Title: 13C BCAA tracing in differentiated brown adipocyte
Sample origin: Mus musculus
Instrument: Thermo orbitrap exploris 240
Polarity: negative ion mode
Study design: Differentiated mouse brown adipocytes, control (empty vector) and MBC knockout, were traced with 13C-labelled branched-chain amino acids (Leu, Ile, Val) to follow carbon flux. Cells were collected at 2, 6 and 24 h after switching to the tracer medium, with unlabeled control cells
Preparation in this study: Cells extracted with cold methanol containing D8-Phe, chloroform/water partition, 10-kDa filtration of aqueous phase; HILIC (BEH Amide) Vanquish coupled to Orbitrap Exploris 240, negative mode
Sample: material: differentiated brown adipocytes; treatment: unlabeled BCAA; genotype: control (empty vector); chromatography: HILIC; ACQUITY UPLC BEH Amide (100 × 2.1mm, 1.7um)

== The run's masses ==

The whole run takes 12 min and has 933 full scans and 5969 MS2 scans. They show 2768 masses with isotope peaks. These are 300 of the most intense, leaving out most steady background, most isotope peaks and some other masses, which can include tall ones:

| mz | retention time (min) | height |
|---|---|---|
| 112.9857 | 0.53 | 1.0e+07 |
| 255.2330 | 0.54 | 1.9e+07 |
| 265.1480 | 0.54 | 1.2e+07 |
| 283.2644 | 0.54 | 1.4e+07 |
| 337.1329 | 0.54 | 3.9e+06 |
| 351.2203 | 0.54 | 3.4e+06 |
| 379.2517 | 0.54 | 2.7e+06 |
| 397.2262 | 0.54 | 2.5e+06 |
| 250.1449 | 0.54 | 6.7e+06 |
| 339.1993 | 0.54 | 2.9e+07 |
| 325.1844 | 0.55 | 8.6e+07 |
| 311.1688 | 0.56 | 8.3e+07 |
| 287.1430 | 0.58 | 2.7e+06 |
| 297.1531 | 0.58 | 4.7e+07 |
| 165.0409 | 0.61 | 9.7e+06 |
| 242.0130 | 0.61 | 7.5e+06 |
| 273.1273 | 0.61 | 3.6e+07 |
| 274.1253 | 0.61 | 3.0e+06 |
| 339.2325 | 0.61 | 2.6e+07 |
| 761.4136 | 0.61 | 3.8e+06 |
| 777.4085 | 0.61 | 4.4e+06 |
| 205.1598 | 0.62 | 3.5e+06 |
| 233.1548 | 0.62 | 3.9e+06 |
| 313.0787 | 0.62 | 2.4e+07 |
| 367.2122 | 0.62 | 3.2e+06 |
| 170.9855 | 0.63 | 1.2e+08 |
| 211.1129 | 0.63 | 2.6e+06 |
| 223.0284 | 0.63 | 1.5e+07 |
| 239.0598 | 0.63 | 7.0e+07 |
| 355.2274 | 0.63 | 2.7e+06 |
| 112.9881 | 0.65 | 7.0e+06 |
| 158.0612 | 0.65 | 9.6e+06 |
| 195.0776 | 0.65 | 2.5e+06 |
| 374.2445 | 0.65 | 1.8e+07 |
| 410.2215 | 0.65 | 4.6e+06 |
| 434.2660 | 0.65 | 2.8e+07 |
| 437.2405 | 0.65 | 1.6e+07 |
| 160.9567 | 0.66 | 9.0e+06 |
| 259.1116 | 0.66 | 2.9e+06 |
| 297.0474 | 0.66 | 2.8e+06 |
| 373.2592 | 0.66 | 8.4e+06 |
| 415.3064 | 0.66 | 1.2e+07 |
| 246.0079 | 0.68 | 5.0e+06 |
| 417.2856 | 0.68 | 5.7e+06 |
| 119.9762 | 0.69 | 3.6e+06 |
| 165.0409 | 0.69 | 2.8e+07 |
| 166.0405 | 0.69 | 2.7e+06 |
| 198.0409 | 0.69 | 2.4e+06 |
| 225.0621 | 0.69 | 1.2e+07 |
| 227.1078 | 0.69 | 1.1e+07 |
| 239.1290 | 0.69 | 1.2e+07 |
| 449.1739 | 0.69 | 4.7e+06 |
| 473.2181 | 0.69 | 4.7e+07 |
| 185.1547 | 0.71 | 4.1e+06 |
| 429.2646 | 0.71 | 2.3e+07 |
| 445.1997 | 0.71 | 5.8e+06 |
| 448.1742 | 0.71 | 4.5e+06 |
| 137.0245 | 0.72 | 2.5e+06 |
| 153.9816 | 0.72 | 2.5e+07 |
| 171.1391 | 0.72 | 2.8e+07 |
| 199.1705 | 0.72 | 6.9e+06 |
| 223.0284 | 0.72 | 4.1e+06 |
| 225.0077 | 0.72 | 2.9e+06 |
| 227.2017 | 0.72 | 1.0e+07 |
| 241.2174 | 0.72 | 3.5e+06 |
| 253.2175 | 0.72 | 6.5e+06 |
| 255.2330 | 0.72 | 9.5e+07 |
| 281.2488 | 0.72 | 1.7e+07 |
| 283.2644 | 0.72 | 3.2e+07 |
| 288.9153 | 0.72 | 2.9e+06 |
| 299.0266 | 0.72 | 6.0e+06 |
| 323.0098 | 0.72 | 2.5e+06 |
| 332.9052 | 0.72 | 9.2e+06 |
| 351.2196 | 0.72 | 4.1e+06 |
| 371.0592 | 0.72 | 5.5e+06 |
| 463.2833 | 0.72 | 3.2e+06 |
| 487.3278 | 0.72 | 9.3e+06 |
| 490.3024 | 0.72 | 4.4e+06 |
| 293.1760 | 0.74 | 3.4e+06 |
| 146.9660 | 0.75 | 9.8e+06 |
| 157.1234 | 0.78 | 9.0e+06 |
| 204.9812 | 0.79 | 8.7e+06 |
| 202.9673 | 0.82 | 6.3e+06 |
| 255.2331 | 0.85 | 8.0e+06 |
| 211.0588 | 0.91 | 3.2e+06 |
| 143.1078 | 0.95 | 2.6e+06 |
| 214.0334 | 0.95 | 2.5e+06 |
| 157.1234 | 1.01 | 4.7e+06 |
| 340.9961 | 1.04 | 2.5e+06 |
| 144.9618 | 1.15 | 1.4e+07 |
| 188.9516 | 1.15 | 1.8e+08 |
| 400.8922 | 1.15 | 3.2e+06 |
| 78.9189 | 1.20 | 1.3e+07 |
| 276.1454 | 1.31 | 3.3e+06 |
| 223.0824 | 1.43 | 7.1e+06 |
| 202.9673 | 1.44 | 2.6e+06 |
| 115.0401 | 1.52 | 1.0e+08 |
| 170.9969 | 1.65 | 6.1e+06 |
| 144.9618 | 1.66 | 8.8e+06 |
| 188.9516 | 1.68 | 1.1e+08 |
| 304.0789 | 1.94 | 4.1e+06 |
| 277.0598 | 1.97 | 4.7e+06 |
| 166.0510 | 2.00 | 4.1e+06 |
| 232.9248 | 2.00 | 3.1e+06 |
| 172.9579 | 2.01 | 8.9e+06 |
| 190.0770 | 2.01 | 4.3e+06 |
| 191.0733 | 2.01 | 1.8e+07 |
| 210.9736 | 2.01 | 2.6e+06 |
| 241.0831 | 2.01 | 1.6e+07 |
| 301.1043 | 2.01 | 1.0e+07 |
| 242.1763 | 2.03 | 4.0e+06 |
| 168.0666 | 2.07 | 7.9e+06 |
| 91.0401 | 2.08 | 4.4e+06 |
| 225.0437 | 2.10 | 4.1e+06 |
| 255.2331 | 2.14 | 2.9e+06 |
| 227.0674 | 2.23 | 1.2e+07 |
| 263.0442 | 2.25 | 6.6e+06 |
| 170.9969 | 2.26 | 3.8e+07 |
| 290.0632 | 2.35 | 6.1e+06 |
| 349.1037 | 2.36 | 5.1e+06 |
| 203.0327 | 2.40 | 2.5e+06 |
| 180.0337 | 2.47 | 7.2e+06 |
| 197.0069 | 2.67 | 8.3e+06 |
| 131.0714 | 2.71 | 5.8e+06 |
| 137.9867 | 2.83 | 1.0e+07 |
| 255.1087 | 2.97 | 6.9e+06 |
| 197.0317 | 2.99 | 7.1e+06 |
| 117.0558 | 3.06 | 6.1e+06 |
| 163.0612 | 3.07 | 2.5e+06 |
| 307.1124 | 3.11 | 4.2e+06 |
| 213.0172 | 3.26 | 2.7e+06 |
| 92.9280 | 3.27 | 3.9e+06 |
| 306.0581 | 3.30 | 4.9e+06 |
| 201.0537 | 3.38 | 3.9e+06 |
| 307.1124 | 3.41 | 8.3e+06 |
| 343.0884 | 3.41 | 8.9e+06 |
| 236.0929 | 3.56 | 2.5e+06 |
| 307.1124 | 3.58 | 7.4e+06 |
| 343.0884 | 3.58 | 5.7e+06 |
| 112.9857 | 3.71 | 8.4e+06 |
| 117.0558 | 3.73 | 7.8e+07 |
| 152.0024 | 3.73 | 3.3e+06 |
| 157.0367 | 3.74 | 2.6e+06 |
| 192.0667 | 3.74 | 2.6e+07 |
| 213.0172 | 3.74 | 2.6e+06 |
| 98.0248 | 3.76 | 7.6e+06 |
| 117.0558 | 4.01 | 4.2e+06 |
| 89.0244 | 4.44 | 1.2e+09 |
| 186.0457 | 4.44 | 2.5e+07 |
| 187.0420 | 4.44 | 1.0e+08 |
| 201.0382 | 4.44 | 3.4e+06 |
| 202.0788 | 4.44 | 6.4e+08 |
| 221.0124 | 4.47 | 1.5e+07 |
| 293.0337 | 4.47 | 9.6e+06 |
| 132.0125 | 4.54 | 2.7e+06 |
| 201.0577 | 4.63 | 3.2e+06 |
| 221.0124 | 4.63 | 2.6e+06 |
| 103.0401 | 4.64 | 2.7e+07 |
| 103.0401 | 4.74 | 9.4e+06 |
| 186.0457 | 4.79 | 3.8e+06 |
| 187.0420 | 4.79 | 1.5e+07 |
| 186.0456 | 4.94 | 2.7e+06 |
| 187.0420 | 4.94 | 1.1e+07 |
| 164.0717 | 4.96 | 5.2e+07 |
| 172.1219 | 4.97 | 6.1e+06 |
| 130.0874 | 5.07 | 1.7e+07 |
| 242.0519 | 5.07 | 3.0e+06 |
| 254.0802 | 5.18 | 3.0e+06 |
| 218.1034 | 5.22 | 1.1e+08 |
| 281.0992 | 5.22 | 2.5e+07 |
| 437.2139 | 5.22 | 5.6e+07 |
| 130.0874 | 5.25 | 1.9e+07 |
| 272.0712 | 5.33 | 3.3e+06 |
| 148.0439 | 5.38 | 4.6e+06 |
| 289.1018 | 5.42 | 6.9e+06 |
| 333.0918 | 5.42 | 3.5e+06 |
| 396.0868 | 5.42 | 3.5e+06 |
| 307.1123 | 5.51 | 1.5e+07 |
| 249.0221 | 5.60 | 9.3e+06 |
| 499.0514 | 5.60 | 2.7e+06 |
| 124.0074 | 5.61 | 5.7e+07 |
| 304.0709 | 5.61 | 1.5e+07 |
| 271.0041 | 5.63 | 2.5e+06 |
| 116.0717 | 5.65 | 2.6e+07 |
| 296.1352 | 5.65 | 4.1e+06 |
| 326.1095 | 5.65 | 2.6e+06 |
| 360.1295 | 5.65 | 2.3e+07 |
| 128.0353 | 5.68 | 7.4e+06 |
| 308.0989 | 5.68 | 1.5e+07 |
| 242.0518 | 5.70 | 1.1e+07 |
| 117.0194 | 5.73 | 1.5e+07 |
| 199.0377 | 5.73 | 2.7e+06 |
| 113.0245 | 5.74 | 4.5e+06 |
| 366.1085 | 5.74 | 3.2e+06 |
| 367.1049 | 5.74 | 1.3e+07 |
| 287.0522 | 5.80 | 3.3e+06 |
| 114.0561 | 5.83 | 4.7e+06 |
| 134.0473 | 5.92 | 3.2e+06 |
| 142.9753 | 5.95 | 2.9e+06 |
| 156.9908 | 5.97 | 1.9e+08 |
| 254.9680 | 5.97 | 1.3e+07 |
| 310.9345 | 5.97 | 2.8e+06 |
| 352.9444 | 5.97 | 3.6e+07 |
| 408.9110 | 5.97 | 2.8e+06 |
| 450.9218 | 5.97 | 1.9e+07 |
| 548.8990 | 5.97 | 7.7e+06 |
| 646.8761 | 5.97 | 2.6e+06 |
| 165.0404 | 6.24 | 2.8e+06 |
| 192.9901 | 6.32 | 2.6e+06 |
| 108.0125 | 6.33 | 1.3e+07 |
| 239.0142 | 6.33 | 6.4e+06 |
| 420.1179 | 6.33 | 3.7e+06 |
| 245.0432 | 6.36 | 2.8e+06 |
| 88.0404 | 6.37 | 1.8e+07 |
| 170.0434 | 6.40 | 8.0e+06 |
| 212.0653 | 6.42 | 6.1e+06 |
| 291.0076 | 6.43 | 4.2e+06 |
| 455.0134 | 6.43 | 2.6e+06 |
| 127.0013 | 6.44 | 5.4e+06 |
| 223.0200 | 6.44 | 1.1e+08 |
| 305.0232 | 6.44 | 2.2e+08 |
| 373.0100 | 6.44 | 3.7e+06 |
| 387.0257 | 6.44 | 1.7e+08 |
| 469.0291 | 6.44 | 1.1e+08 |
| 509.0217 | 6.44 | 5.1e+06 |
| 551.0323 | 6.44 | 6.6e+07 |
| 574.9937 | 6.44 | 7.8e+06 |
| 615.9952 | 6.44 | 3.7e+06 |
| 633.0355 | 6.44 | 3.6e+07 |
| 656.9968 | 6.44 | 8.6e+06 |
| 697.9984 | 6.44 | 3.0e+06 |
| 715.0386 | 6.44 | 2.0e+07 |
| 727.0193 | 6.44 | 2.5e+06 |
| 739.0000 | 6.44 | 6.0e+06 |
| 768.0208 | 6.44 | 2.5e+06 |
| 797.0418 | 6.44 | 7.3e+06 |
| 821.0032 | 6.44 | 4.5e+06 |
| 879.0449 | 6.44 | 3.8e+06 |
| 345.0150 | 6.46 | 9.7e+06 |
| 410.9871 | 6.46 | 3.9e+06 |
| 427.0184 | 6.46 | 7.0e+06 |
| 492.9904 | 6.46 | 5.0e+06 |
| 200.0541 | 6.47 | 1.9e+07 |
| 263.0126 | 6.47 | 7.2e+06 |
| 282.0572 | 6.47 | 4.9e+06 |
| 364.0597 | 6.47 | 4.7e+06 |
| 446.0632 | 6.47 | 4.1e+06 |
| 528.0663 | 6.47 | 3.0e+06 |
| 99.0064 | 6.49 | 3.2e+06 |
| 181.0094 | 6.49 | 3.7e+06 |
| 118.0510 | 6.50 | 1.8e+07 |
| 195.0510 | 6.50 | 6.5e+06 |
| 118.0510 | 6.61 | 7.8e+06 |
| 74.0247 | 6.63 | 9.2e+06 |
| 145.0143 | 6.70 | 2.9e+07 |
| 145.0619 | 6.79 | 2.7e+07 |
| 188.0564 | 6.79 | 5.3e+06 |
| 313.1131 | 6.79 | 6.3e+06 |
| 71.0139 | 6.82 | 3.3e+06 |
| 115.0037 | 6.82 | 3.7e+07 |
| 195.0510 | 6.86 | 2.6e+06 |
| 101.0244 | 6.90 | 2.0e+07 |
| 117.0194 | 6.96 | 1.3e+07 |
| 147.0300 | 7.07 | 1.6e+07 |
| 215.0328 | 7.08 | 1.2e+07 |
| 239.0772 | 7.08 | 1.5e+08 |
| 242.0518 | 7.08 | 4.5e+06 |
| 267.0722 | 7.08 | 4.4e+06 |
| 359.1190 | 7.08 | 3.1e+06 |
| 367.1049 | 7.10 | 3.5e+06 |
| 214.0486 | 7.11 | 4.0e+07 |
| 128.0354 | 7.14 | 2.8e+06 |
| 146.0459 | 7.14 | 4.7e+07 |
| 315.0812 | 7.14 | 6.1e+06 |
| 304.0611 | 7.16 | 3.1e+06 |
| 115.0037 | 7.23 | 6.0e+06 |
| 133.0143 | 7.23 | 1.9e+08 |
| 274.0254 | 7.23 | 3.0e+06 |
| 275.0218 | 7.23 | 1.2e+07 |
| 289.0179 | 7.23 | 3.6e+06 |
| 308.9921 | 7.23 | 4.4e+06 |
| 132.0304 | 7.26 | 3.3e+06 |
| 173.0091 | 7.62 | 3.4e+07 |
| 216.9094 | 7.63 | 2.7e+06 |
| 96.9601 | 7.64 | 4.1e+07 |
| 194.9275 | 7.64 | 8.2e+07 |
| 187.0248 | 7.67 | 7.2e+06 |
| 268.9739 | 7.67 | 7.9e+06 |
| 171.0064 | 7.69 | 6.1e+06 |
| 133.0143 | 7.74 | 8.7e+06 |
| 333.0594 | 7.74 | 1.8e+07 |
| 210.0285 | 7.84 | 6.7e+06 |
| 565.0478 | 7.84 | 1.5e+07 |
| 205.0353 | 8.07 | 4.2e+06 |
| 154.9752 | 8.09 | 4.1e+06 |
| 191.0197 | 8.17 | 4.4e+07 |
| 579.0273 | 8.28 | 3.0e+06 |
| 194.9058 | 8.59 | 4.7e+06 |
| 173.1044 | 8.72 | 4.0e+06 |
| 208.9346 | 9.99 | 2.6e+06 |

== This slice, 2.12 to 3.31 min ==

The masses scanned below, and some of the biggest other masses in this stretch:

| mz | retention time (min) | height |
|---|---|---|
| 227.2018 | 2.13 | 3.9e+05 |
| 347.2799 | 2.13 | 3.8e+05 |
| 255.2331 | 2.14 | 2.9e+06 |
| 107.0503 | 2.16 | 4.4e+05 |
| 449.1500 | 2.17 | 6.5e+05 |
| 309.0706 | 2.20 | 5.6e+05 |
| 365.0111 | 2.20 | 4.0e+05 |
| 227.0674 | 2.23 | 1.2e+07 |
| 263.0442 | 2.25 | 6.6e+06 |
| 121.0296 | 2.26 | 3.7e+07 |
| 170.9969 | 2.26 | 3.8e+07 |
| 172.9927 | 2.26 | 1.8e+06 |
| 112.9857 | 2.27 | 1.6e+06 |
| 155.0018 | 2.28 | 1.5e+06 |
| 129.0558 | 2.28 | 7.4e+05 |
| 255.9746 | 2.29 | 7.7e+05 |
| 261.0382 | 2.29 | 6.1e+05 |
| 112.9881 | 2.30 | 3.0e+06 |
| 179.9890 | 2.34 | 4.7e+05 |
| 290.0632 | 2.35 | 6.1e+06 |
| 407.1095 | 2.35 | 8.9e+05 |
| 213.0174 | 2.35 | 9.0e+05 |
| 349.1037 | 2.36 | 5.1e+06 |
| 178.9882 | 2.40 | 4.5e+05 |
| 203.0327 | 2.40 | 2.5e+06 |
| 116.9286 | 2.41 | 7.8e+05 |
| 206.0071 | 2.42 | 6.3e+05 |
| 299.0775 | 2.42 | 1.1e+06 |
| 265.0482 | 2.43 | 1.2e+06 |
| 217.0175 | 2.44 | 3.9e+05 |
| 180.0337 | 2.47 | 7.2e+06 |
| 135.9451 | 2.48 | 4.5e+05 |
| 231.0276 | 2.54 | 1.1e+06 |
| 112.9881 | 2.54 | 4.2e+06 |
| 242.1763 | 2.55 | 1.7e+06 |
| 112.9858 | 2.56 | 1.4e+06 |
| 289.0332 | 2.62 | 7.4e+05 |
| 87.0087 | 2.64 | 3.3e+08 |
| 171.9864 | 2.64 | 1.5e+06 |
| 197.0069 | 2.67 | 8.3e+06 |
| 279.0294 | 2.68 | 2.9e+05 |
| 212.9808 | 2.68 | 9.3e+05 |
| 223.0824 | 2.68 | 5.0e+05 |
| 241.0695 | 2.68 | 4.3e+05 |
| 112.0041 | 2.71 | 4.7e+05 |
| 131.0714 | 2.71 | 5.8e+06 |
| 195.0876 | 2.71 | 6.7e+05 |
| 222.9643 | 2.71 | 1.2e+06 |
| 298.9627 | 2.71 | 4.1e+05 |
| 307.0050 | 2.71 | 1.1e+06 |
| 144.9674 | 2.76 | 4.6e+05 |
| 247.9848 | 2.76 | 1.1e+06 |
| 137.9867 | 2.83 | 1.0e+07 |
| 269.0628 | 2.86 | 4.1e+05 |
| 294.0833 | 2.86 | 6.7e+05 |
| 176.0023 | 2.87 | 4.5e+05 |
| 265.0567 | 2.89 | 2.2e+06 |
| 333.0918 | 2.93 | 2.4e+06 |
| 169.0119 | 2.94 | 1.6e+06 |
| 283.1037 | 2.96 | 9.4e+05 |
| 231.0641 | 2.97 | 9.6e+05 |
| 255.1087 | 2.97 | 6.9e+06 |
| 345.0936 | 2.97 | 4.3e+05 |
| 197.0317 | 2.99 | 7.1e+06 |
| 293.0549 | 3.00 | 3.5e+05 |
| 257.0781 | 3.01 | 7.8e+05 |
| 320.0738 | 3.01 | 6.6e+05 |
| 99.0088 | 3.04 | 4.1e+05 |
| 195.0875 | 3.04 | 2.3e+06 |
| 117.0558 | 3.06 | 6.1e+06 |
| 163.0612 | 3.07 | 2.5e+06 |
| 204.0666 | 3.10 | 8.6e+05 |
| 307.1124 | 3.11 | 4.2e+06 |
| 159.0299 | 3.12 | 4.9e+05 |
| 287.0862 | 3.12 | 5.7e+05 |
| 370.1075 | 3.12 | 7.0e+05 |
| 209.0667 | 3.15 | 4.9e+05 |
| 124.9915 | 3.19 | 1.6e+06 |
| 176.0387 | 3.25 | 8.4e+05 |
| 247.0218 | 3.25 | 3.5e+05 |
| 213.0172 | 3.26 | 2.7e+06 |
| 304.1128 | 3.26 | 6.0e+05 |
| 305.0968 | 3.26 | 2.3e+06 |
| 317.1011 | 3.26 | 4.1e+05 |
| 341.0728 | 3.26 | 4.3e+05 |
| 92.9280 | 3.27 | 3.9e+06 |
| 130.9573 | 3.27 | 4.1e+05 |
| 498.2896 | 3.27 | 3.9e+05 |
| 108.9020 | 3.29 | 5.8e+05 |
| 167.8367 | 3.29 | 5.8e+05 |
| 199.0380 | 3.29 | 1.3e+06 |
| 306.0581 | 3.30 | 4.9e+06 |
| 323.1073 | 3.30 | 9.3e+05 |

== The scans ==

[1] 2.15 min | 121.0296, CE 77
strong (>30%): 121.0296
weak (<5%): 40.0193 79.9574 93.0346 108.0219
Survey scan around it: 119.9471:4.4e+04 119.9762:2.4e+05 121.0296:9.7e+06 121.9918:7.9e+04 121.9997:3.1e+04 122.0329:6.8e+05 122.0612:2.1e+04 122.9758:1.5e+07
Likely formula C7H6O2 ([M-H]-, ion C7H5O2-). Estimated probability 0.99.
Peaks:
m/z 121.0296 C7H5O2- (precursor)
m/z 108.0219 C6H4O2-•
m/z 93.0346 C6H5O-
Chance of each structure for C7H6O2 [M-H]-:
2-Hydroxybenzaldehyde, O=Cc1ccccc1O, p=0.41
3-Hydroxybenzaldehyde, O=Cc1cccc(O)c1, p=0.07
none of these, p=0.52

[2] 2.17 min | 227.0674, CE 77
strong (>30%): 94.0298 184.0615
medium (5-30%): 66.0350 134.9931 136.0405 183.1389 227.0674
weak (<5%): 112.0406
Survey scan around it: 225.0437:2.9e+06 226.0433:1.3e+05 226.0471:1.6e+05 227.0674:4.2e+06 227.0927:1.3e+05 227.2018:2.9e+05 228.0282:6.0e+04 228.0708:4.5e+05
Putatively deoxyuridine (C9H12N2O5, [M-H]-): O=c1ccn(C2CC(O)C(CO)O2)c(=O)[nH]1 Stereochemistry is not determined. Belongs to Nucleosides, nucleotides, and analogues > Pyrimidine nucleosides.
Peaks:
m/z 227.0674 C9H11N2O5- (precursor)
m/z 184.0615 C8H10NO4-
m/z 136.0405 C7H6NO2-
m/z 112.0406 C5H6NO2-
m/z 94.0298 C5H4NO-
m/z 66.0350 C4H4N-

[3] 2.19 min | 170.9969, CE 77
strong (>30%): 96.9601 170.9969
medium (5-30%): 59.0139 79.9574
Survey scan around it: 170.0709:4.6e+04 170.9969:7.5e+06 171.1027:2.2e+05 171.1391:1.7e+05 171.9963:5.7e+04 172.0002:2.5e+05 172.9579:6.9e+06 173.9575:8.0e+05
The ion is C3H7O6S-. Estimated probability 1.00. Class: Organic sulfuric acids and derivatives.
Peaks:
m/z 170.9969 C3H7O6S- (precursor)
m/z 96.9601 HO4S-
m/z 59.0139 C2H3O2-

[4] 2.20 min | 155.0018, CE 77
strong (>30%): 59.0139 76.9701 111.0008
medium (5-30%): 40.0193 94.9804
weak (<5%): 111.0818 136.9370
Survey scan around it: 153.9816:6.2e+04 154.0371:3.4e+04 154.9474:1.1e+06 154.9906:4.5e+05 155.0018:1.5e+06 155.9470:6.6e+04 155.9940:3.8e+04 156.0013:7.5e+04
Best ion formula, uncertain: C3H7O5S-. The call may need more than this one scan. Estimated probability 0.84. The spectrum may be mixed.
Peaks:
m/z 94.9804 CH3O3S-
m/z 76.9701 CHO2S-
m/z 59.0139 C2H3O2-
Chance of each structure for C3H8O5S [M-H]-:
LLQ, O=S(=O)(O)CC(O)CO, p=0.45
2,2-dihydroxypropane-1-sulfonic acid, CC(O)(O)CS(=O)(=O)O, p=0.03
none of these, p=0.52

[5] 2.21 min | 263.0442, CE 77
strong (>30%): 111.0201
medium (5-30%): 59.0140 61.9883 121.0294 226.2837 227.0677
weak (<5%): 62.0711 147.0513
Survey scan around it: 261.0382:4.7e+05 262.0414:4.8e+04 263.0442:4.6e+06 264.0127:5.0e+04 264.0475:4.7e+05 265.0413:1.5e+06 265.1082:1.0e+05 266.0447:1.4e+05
Comes out with scan 2, and together they fit one molecule, C9H12N2O5, as [M-H]- there and [M+Cl]- here. So this ion is probably C9H12ClN2O5-.
Peaks:
m/z 227.0677 C9H11N2O5-
m/z 121.0294 C7H5O2-
m/z 111.0201 C4H3N2O2-
m/z 59.0140 C2H3O2-

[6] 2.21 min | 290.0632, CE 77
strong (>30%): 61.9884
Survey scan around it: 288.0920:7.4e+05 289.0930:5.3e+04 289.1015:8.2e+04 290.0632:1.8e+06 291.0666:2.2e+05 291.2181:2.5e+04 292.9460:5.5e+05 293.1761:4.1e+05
Precursor ion composition C9H12N3O8-; no structure assigned.

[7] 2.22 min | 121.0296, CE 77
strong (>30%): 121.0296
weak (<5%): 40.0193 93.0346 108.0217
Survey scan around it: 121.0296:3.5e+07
Likely formula C7H6O2 ([M-H]-, ion C7H5O2-). Estimated probability 0.95.
Peaks:
m/z 121.0296 C7H5O2- (precursor)
m/z 108.0217 C6H4O2-•
m/z 93.0346 C6H5O-

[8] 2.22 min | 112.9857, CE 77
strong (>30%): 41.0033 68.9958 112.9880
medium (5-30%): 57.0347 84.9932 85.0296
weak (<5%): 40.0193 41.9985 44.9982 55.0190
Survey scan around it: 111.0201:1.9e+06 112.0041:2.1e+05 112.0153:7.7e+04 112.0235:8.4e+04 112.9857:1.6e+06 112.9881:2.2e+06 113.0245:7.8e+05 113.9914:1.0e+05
Likely Trifluoroacetic acid, O=C(O)C(F)(F)F (C2HF3O2, [M-H]-). The spectrum may be mixed.

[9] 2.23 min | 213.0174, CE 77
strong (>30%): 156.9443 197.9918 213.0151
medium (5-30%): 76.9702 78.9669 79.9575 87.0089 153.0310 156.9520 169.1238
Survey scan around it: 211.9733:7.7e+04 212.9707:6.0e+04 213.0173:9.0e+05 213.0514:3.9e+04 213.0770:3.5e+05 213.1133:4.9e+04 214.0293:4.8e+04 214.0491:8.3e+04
Reads as inorganic or metal-containing ion. Estimated probability 0.80.

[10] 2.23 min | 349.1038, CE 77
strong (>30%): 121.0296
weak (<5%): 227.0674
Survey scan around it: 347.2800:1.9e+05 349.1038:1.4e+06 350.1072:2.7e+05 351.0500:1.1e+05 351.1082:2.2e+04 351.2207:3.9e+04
Best ion formula, uncertain: C16H17N2O7-. Estimated probability 0.52.
Peaks:
m/z 121.0296 C7H5O2-

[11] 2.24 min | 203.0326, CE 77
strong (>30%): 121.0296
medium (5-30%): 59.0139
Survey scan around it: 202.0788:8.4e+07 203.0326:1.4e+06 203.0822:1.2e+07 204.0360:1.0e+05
Likely formula C8H8O2 ([M-H+HCOONa]-, ion C9H8NaO4-). This ion alone may not settle the call. Estimated probability 0.85. The spectrum may be mixed.
Peaks:
m/z 121.0296 C7H5O2-
m/z 59.0139 C2H3O2-

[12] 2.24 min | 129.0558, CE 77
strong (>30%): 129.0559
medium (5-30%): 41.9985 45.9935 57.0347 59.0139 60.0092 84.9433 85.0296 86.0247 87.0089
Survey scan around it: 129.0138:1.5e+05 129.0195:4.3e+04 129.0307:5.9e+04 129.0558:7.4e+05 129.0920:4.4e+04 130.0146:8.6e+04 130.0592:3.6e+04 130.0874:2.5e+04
The ion is C6H9O3-. Estimated probability 0.98.
Peaks:
m/z 129.0559 C6H9O3- (precursor)
m/z 87.0089 C3H3O3-
m/z 85.0296 C4H5O2-
m/z 59.0139 C2H3O2-
m/z 57.0347 C3H5O-

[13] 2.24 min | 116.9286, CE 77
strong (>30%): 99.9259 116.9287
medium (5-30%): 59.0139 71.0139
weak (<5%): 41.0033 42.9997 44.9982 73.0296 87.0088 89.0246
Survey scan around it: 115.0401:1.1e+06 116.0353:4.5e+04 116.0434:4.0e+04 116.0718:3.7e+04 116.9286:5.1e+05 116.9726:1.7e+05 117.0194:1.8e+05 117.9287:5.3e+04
Unknown.

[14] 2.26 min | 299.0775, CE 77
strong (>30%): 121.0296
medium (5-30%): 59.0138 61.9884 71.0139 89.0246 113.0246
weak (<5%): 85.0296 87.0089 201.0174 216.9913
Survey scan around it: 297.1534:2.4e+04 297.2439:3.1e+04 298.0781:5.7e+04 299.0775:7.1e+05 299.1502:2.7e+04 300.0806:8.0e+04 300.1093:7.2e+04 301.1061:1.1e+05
Best ion formula, uncertain: C13H15O8-. Estimated probability 0.73.
Peaks:
m/z 121.0296 C7H5O2-
m/z 113.0246 C5H5O3-
m/z 89.0246 C3H5O3-
m/z 87.0089 C3H3O3-
m/z 71.0139 C3H3O2-
m/z 59.0138 C2H3O2-
Chance of each structure:
[(2R,3S,4S)-3,4,5-trihydroxyoxolan-2-yl]methyl benzoate, O=C(OCC1OC(O)C(O)C1O)c1ccccc1 as [M+HCOO]-, p=0.18
[(3R,4R,5R)-2,4,5-trihydroxyoxan-3-yl] benzoate, O=C(OC1C(O)OCC(O)C1O)c1ccccc1 as [M+HCOO]-, p=0.06
[(3R,4R,5R,6R)-4,5,6-trihydroxyoxan-3-yl] benzoate, O=C(OC1COC(O)C(O)C1O)c1ccccc1 as [M+HCOO]-, p=0.06
[(2R,3R,5S,6R)-1,2,3,4,5,6-hexahydroxycyclohexyl] benzoate, O=C(OC1(O)C(O)C(O)C(O)C(O)C1O)c1ccccc1 as [M-H]-, p=0.04
O=C(OC1(O)OC(CO)C(O)C(O)C1O)c1ccccc1 as [M-H]-, p=0.04
none of these, p=0.62

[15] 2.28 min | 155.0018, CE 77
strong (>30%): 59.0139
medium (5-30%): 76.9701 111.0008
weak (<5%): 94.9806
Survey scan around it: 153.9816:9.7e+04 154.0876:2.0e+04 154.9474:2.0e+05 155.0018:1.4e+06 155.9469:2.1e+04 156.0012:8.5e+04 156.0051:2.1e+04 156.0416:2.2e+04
Tentatively Methanesulfonic acid, CS(=O)(=O)O (CH4O3S, [M+CH3COO]-). This ion alone may not settle the call. Estimated probability 0.66.
Peaks:
m/z 76.9701 CHO2S-
m/z 59.0139 C2H3O2-

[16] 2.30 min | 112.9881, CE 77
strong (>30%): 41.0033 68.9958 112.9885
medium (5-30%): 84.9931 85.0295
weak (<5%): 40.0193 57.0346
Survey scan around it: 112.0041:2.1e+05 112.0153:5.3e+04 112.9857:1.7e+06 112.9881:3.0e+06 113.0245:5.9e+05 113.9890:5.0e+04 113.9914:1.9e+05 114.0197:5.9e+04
Likely formula C4H2O4 ([M-H]-, ion C4HO4-).

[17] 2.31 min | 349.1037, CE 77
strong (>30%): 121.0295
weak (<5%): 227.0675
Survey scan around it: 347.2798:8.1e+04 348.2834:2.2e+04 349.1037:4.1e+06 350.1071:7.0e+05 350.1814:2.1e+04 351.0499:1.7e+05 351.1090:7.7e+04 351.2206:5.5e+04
Best ion formula, uncertain: C16H17N2O7-. Estimated probability 0.52.
Peaks:
m/z 121.0295 C7H5O2-

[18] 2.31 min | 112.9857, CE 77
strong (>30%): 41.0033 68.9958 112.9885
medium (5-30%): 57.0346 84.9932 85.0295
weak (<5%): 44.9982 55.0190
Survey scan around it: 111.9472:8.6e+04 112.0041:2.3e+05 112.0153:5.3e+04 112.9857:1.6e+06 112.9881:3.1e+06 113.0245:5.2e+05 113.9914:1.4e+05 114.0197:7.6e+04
Likely Trifluoroacetic acid, O=C(O)C(F)(F)F (C2HF3O2, [M-H]-).

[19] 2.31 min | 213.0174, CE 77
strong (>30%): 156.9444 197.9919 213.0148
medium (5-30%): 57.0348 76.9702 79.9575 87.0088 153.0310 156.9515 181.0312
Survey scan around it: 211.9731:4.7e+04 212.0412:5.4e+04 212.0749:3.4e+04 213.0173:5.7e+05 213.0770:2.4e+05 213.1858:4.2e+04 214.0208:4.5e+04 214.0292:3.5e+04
Reads as inorganic or metal-containing ion. Estimated probability 0.80.

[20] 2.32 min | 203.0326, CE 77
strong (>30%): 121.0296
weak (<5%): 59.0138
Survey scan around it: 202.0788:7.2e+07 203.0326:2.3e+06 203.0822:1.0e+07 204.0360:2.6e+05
Likely formula C8H8O2 ([M-H+HCOONa]-, ion C9H8NaO4-). This ion alone may not settle the call. Estimated probability 0.85. The spectrum may be mixed.
Peaks:
m/z 121.0296 C7H5O2-
m/z 59.0138 C2H3O2-

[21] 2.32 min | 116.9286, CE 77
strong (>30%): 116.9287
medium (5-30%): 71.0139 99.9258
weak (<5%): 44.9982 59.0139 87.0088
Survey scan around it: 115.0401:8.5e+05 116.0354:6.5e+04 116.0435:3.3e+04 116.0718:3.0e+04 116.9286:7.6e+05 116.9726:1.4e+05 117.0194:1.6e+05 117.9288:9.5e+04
Unknown.

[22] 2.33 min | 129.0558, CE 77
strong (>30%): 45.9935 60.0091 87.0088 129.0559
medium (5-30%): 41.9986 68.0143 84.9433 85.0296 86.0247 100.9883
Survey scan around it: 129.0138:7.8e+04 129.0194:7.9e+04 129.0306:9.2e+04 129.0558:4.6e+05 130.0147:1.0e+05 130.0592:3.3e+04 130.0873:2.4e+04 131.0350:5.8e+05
The ion is C6H9O3-.

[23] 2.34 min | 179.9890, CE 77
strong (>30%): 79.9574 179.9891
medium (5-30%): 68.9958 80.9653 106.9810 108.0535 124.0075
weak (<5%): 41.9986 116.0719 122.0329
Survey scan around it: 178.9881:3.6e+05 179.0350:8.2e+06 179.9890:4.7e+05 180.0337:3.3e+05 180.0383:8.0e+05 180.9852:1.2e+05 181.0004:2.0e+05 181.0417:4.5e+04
Best ion formula, uncertain: C3F6NO-. A better scan would help confirm this. The spectrum may be mixed.

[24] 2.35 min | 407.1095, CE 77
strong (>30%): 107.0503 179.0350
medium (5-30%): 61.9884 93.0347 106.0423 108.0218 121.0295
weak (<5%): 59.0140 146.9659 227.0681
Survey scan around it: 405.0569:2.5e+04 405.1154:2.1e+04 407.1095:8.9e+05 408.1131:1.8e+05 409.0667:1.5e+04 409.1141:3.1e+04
Level 4: C18H19N2O9-.
Peaks:
m/z 179.0350 C9H7O4-
m/z 121.0295 C7H5O2-
m/z 108.0218 C6H4O2-•
m/z 107.0503 C7H7O-
m/z 93.0347 C6H5O-

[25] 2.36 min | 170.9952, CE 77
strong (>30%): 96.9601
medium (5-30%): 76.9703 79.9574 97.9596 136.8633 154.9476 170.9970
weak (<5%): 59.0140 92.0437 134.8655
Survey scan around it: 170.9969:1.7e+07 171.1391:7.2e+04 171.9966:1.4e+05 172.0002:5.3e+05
Reads as inorganic or metal-containing ion. Estimated probability 0.80.

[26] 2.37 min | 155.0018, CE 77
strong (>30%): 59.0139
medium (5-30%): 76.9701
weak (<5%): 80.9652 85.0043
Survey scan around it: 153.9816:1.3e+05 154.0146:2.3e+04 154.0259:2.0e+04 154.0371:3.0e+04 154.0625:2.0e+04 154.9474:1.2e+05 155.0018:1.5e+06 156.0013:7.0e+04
Tentatively Methanesulfonic acid, CS(=O)(=O)O (CH4O3S, [M+CH3COO]-). This ion alone may not settle the call. Estimated probability 0.66.
Peaks:
m/z 80.9652 HO3S-
m/z 76.9701 CHO2S-
m/z 59.0139 C2H3O2-

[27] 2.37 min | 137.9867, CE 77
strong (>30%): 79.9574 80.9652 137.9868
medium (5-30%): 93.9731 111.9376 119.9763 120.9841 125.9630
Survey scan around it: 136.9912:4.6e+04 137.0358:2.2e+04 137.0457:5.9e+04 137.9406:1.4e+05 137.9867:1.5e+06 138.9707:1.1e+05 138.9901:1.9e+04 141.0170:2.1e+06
Tentatively 2-nitrosoethanesulfonic acid, O=NCCS(=O)(=O)O (C2H5NO4S, [M-H]-). Estimated probability 0.52. Class: Organic sulfonic acids and derivatives.
Peaks:
m/z 137.9868 C2H4NO4S- (precursor)
m/z 119.9763 C2H2NO3S-
m/z 80.9652 HO3S-
Chance of each structure for C2H5NO4S [M-H]-:
2-nitrosoethanesulfonic acid, O=NCCS(=O)(=O)O, p=0.52
none of these, p=0.48

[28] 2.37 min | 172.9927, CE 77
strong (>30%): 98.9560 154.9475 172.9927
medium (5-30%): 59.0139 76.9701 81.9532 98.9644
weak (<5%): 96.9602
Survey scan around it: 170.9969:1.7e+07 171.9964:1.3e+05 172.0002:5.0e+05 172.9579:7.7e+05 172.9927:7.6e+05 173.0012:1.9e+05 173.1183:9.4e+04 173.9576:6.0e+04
Reads as inorganic or metal-containing ion. Estimated probability 0.80. The spectrum may be mixed.

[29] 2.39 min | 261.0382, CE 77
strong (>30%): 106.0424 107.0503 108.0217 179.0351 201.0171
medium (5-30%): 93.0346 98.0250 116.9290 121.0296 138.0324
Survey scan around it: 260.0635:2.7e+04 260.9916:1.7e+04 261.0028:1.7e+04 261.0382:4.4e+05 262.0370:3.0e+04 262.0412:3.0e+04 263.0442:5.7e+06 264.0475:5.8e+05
Losses from the precursor: C2H4O2 to 201.0171. Low-mass fragments fit 107.0503 C7H7O-, 98.0250 C4H4NO2-, 93.0346 C6H5O-. Formula candidates: C11H8F3O4-, score 0.28.

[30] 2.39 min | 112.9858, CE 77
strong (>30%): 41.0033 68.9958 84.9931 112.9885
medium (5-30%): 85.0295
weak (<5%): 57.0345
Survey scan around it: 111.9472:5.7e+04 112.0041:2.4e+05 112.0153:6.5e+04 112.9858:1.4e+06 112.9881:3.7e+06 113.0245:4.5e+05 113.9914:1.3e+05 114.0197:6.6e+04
Losses from the precursor: CO2 to 68.9958. Low-mass fragments fit 41.0033 C2HO-.

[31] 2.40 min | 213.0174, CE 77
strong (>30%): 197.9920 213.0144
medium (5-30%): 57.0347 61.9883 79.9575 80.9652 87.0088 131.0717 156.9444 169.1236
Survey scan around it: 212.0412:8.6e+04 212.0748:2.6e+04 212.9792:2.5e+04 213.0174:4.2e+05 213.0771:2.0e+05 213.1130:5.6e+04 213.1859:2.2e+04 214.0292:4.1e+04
Low-mass fragments fit 87.0088 C3H3O3-, 57.0347 C3H5O-.

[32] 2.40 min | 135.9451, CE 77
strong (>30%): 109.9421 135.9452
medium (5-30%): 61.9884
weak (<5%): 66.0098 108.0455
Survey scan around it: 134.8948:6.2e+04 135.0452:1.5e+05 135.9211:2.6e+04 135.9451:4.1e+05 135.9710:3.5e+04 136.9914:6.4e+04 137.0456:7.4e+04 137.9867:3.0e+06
Reads as inorganic or metal-containing ion. Estimated probability 0.80.

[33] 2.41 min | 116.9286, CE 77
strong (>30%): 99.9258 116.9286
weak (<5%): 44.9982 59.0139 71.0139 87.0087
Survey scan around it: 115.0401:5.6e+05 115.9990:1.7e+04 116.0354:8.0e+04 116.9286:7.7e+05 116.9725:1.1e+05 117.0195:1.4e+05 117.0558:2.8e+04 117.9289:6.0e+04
Unknown.

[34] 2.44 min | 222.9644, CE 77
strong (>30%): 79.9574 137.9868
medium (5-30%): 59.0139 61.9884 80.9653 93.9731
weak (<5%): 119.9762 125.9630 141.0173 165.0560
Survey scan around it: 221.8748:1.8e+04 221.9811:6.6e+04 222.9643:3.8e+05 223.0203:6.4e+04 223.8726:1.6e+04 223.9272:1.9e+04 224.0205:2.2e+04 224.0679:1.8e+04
Reads as inorganic or metal-containing ion. Estimated probability 0.80.

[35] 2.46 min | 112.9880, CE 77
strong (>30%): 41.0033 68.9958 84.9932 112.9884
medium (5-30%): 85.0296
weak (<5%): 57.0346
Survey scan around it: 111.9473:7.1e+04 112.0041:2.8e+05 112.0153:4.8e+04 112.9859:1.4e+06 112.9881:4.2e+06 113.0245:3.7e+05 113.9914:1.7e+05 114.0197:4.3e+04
Likely formula C4H2O4 ([M-H]-, ion C4HO4-). Estimated probability 0.99.
Peaks:
m/z 112.9884 C4HO4- (precursor)
m/z 84.9932 C3HO3-
m/z 41.0033 C2HO-
Chance of each structure for C4H2O4 [M-H]-:
1,4-dioxine-2,3-dione, O=c1occoc1=O, p=0.12
O=C1C=C(O)OC1=O (in silico), p=0.09
4-hydroxyfuran-2,3-dione, O=C1OC=C(O)C1=O, p=0.09
none of these, p=0.70

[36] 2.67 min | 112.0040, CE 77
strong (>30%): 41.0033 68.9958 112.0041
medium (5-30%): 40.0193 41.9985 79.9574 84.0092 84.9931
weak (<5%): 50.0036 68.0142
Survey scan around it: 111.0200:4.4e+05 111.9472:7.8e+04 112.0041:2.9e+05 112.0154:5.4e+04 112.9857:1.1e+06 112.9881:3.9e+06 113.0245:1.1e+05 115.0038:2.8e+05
Likely formula C4H3NO3 ([M-H]-, ion C4H2NO3-). Estimated probability 0.99.
Peaks:
m/z 112.0041 C4H2NO3- (precursor)
m/z 84.9931 C3HO3-
m/z 84.0092 C3H2NO2-
m/z 68.0142 C3H2NO-
m/z 41.9985 CNO-
m/z 41.0033 C2HO-
m/z 40.0193 C2H2N-
Chance of each structure for C4H3NO3 [M-H]-:
Isoxazole-4-carboxylic acid, O=C(O)c1cnoc1, p=0.19
5-hydroxy-1,3-oxazole-4-carbaldehyde, O=Cc1ncoc1O, p=0.04
O=Cc1c[nH]oc1=O (in silico), p=0.04
none of these, p=0.73

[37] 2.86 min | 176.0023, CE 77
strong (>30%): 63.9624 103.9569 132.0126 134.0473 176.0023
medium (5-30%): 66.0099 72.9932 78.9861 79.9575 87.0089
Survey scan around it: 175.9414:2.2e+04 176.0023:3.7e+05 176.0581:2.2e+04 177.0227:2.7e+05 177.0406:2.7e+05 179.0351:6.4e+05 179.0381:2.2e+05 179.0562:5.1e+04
Likely formula C5H7NO4S ([M-H]-, ion C5H6NO4S-). Estimated probability 0.96.
Peaks:
m/z 176.0023 C5H6NO4S- (precursor)
m/z 132.0126 C4H6NO2S-
m/z 87.0089 C3H3O3-
m/z 78.9861 CH3O2S-
m/z 72.9932 C2HO3-
Chance of each structure for C5H7NO4S [M-H]-:
2-(1-cyanoethylsulfonyl)acetic acid, CC(C#N)S(=O)(=O)CC(=O)O, p=0.43
2-(2-cyanoethylsulfonyl)acetic acid, N#CCCS(=O)(=O)CC(=O)O, p=0.13
4-methyl-1,1-dioxo-1,4-thiazinane-3,5-dione, CN1C(=O)CS(=O)(=O)CC1=O, p=0.08
Tidiacic, O=C(O)C1CSC(C(=O)O)N1, p=0.03
none of these, p=0.33

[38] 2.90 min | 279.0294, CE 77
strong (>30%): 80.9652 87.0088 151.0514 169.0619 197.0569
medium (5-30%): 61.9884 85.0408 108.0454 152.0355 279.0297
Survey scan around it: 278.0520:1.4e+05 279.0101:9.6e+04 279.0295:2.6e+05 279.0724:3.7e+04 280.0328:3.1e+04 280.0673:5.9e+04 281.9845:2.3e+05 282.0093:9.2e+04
Precursor ion composition C8H11N2O7S-; no structure assigned.
Peaks:
m/z 279.0297 C8H11N2O7S- (precursor)
m/z 197.0569 C8H9N2O4-
m/z 169.0619 C7H9N2O3-
m/z 152.0355 C7H6NO3-
m/z 151.0514 C7H7N2O2-
m/z 108.0454 C6H6NO-
m/z 87.0088 C3H3O3-
m/z 85.0408 C3H5N2O-
m/z 80.9652 HO3S-

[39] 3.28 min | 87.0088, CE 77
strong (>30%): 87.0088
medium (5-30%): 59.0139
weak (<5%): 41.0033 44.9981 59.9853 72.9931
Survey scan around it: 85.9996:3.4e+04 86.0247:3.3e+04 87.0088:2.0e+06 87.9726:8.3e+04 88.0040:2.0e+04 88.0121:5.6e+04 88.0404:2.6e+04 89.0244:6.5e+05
The ion is C3H3O3-. Estimated probability 1.00.
Peaks:
m/z 87.0088 C3H3O3- (precursor)
m/z 72.9931 C2HO3-
m/z 59.0139 C2H3O2-
m/z 44.9981 CHO2-
m/z 41.0033 C2HO-

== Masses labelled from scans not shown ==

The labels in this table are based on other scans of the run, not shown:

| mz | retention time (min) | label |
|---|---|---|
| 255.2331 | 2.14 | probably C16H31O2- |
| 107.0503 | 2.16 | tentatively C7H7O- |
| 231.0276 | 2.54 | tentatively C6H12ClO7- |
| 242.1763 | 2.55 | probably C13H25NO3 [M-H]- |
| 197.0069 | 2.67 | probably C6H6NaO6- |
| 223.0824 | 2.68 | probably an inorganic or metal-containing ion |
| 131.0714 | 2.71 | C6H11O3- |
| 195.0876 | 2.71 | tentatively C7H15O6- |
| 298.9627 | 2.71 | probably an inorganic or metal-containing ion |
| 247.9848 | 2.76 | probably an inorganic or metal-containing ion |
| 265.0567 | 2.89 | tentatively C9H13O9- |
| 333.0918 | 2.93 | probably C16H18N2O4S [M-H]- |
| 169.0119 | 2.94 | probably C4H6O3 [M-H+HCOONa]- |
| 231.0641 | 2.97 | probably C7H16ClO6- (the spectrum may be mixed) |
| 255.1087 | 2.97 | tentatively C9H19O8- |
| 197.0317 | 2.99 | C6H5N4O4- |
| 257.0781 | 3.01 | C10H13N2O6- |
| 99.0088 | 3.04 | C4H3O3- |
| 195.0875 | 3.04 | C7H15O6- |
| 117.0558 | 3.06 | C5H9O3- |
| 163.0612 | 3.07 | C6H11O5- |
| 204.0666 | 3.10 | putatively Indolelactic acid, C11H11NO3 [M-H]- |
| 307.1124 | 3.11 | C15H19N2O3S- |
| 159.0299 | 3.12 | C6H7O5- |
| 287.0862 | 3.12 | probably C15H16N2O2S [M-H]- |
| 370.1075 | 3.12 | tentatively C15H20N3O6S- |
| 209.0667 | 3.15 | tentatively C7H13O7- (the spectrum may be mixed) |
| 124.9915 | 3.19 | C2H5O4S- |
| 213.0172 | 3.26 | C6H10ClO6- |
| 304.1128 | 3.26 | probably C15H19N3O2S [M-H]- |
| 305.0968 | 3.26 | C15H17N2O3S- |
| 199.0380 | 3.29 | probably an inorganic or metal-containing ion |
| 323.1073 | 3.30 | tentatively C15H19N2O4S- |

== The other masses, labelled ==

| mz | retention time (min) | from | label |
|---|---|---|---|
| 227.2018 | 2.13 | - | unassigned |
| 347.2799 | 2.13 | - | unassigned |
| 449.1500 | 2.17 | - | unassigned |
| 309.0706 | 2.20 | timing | probably [M-H+CH3COONa]- of the molecule that gives 227.0674 (putatively deoxyuridine) |
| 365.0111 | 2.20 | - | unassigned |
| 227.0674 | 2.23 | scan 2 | putatively deoxyuridine, C9H12N2O5 [M-H]- |
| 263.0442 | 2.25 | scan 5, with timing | probably [M+Cl]- of the molecule that gives 227.0674 (putatively deoxyuridine) |
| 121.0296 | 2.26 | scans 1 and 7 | probably C7H6O2 [M-H]- |
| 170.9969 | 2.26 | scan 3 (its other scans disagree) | C3H7O6S- |
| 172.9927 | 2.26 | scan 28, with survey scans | probably an isotope peak of 170.9969 |
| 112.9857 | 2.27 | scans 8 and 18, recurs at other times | likely Trifluoroacetic acid, C2HF3O2 [M-H]- (the spectrum may be mixed), usually a lab contaminant (perhaps background, or a peak's tail) |
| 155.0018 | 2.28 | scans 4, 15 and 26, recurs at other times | tentatively Methanesulfonic acid, CH4O3S [M+CH3COO]-, usually a lab contaminant (perhaps background, or a peak's tail) |
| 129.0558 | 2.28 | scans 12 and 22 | C6H9O3- |
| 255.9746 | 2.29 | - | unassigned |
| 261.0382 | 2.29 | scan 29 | unassigned |
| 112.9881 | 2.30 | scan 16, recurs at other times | probably C4H2O4 [M-H]- (perhaps background, or a peak's tail) |
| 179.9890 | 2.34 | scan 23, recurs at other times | tentatively C3F6NO- (the spectrum may be mixed) (perhaps background, or a peak's tail) |
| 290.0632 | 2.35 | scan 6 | C9H12N3O8- |
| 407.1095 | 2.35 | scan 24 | C18H19N2O9- |
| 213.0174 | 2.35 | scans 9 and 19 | probably an inorganic or metal-containing ion |
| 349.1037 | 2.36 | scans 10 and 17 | tentatively C16H17N2O7- |
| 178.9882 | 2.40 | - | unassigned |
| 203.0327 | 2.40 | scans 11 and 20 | probably C8H8O2 [M-H+HCOONa]- (the spectrum may be mixed) |
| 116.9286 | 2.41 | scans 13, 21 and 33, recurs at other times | unassigned (perhaps background, or a peak's tail) |
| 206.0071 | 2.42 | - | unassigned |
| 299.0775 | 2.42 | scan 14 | tentatively C13H15O8- |
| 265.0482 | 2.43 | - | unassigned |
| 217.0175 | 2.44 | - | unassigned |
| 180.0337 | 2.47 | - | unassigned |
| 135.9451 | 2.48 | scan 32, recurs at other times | probably an inorganic or metal-containing ion (perhaps background, or a peak's tail) |
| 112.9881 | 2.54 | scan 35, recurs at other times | probably C4H2O4 [M-H]- (perhaps background, or a peak's tail) |
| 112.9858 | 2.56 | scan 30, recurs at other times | unassigned (perhaps background, or a peak's tail) |
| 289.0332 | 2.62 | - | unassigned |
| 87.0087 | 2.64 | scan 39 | C3H3O3- |
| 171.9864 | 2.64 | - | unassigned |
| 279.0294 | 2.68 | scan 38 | C8H11N2O7S- |
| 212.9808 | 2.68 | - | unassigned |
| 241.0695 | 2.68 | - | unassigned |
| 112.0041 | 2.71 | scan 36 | probably C4H3NO3 [M-H]- |
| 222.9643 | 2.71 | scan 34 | probably an inorganic or metal-containing ion |
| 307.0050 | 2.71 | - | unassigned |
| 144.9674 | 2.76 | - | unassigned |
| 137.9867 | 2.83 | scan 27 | tentatively 2-nitrosoethanesulfonic acid, C2H5NO4S [M-H]- |
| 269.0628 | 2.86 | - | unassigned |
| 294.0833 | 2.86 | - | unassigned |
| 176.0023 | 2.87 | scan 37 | probably C5H7NO4S [M-H]- |
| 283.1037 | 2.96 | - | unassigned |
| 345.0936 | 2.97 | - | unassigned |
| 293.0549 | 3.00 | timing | probably [M+Cl]- of the molecule that gives 257.0781 (C10H14N2O6) |
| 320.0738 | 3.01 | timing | probably [M+NO3]- of the molecule that gives 257.0781 (C10H14N2O6) |
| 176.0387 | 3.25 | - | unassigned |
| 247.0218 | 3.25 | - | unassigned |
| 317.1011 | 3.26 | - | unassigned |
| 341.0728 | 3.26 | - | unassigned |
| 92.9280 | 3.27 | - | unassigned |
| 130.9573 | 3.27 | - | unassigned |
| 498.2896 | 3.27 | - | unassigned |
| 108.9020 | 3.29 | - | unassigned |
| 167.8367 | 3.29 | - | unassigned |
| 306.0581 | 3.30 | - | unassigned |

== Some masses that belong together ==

- At 2.23 min, 3 masses probably come from one molecule, putatively deoxyuridine (C9H12N2O5): 227.0674 [M-H]-, 263.0442 [M+Cl]- and 309.0706 [M-H+CH3COONa]-.
- At 3.01 min, 3 masses probably come from one molecule, C10H14N2O6: 257.0781 [M-H]-, 293.0549 [M+Cl]- and 320.0738 [M+NO3]-.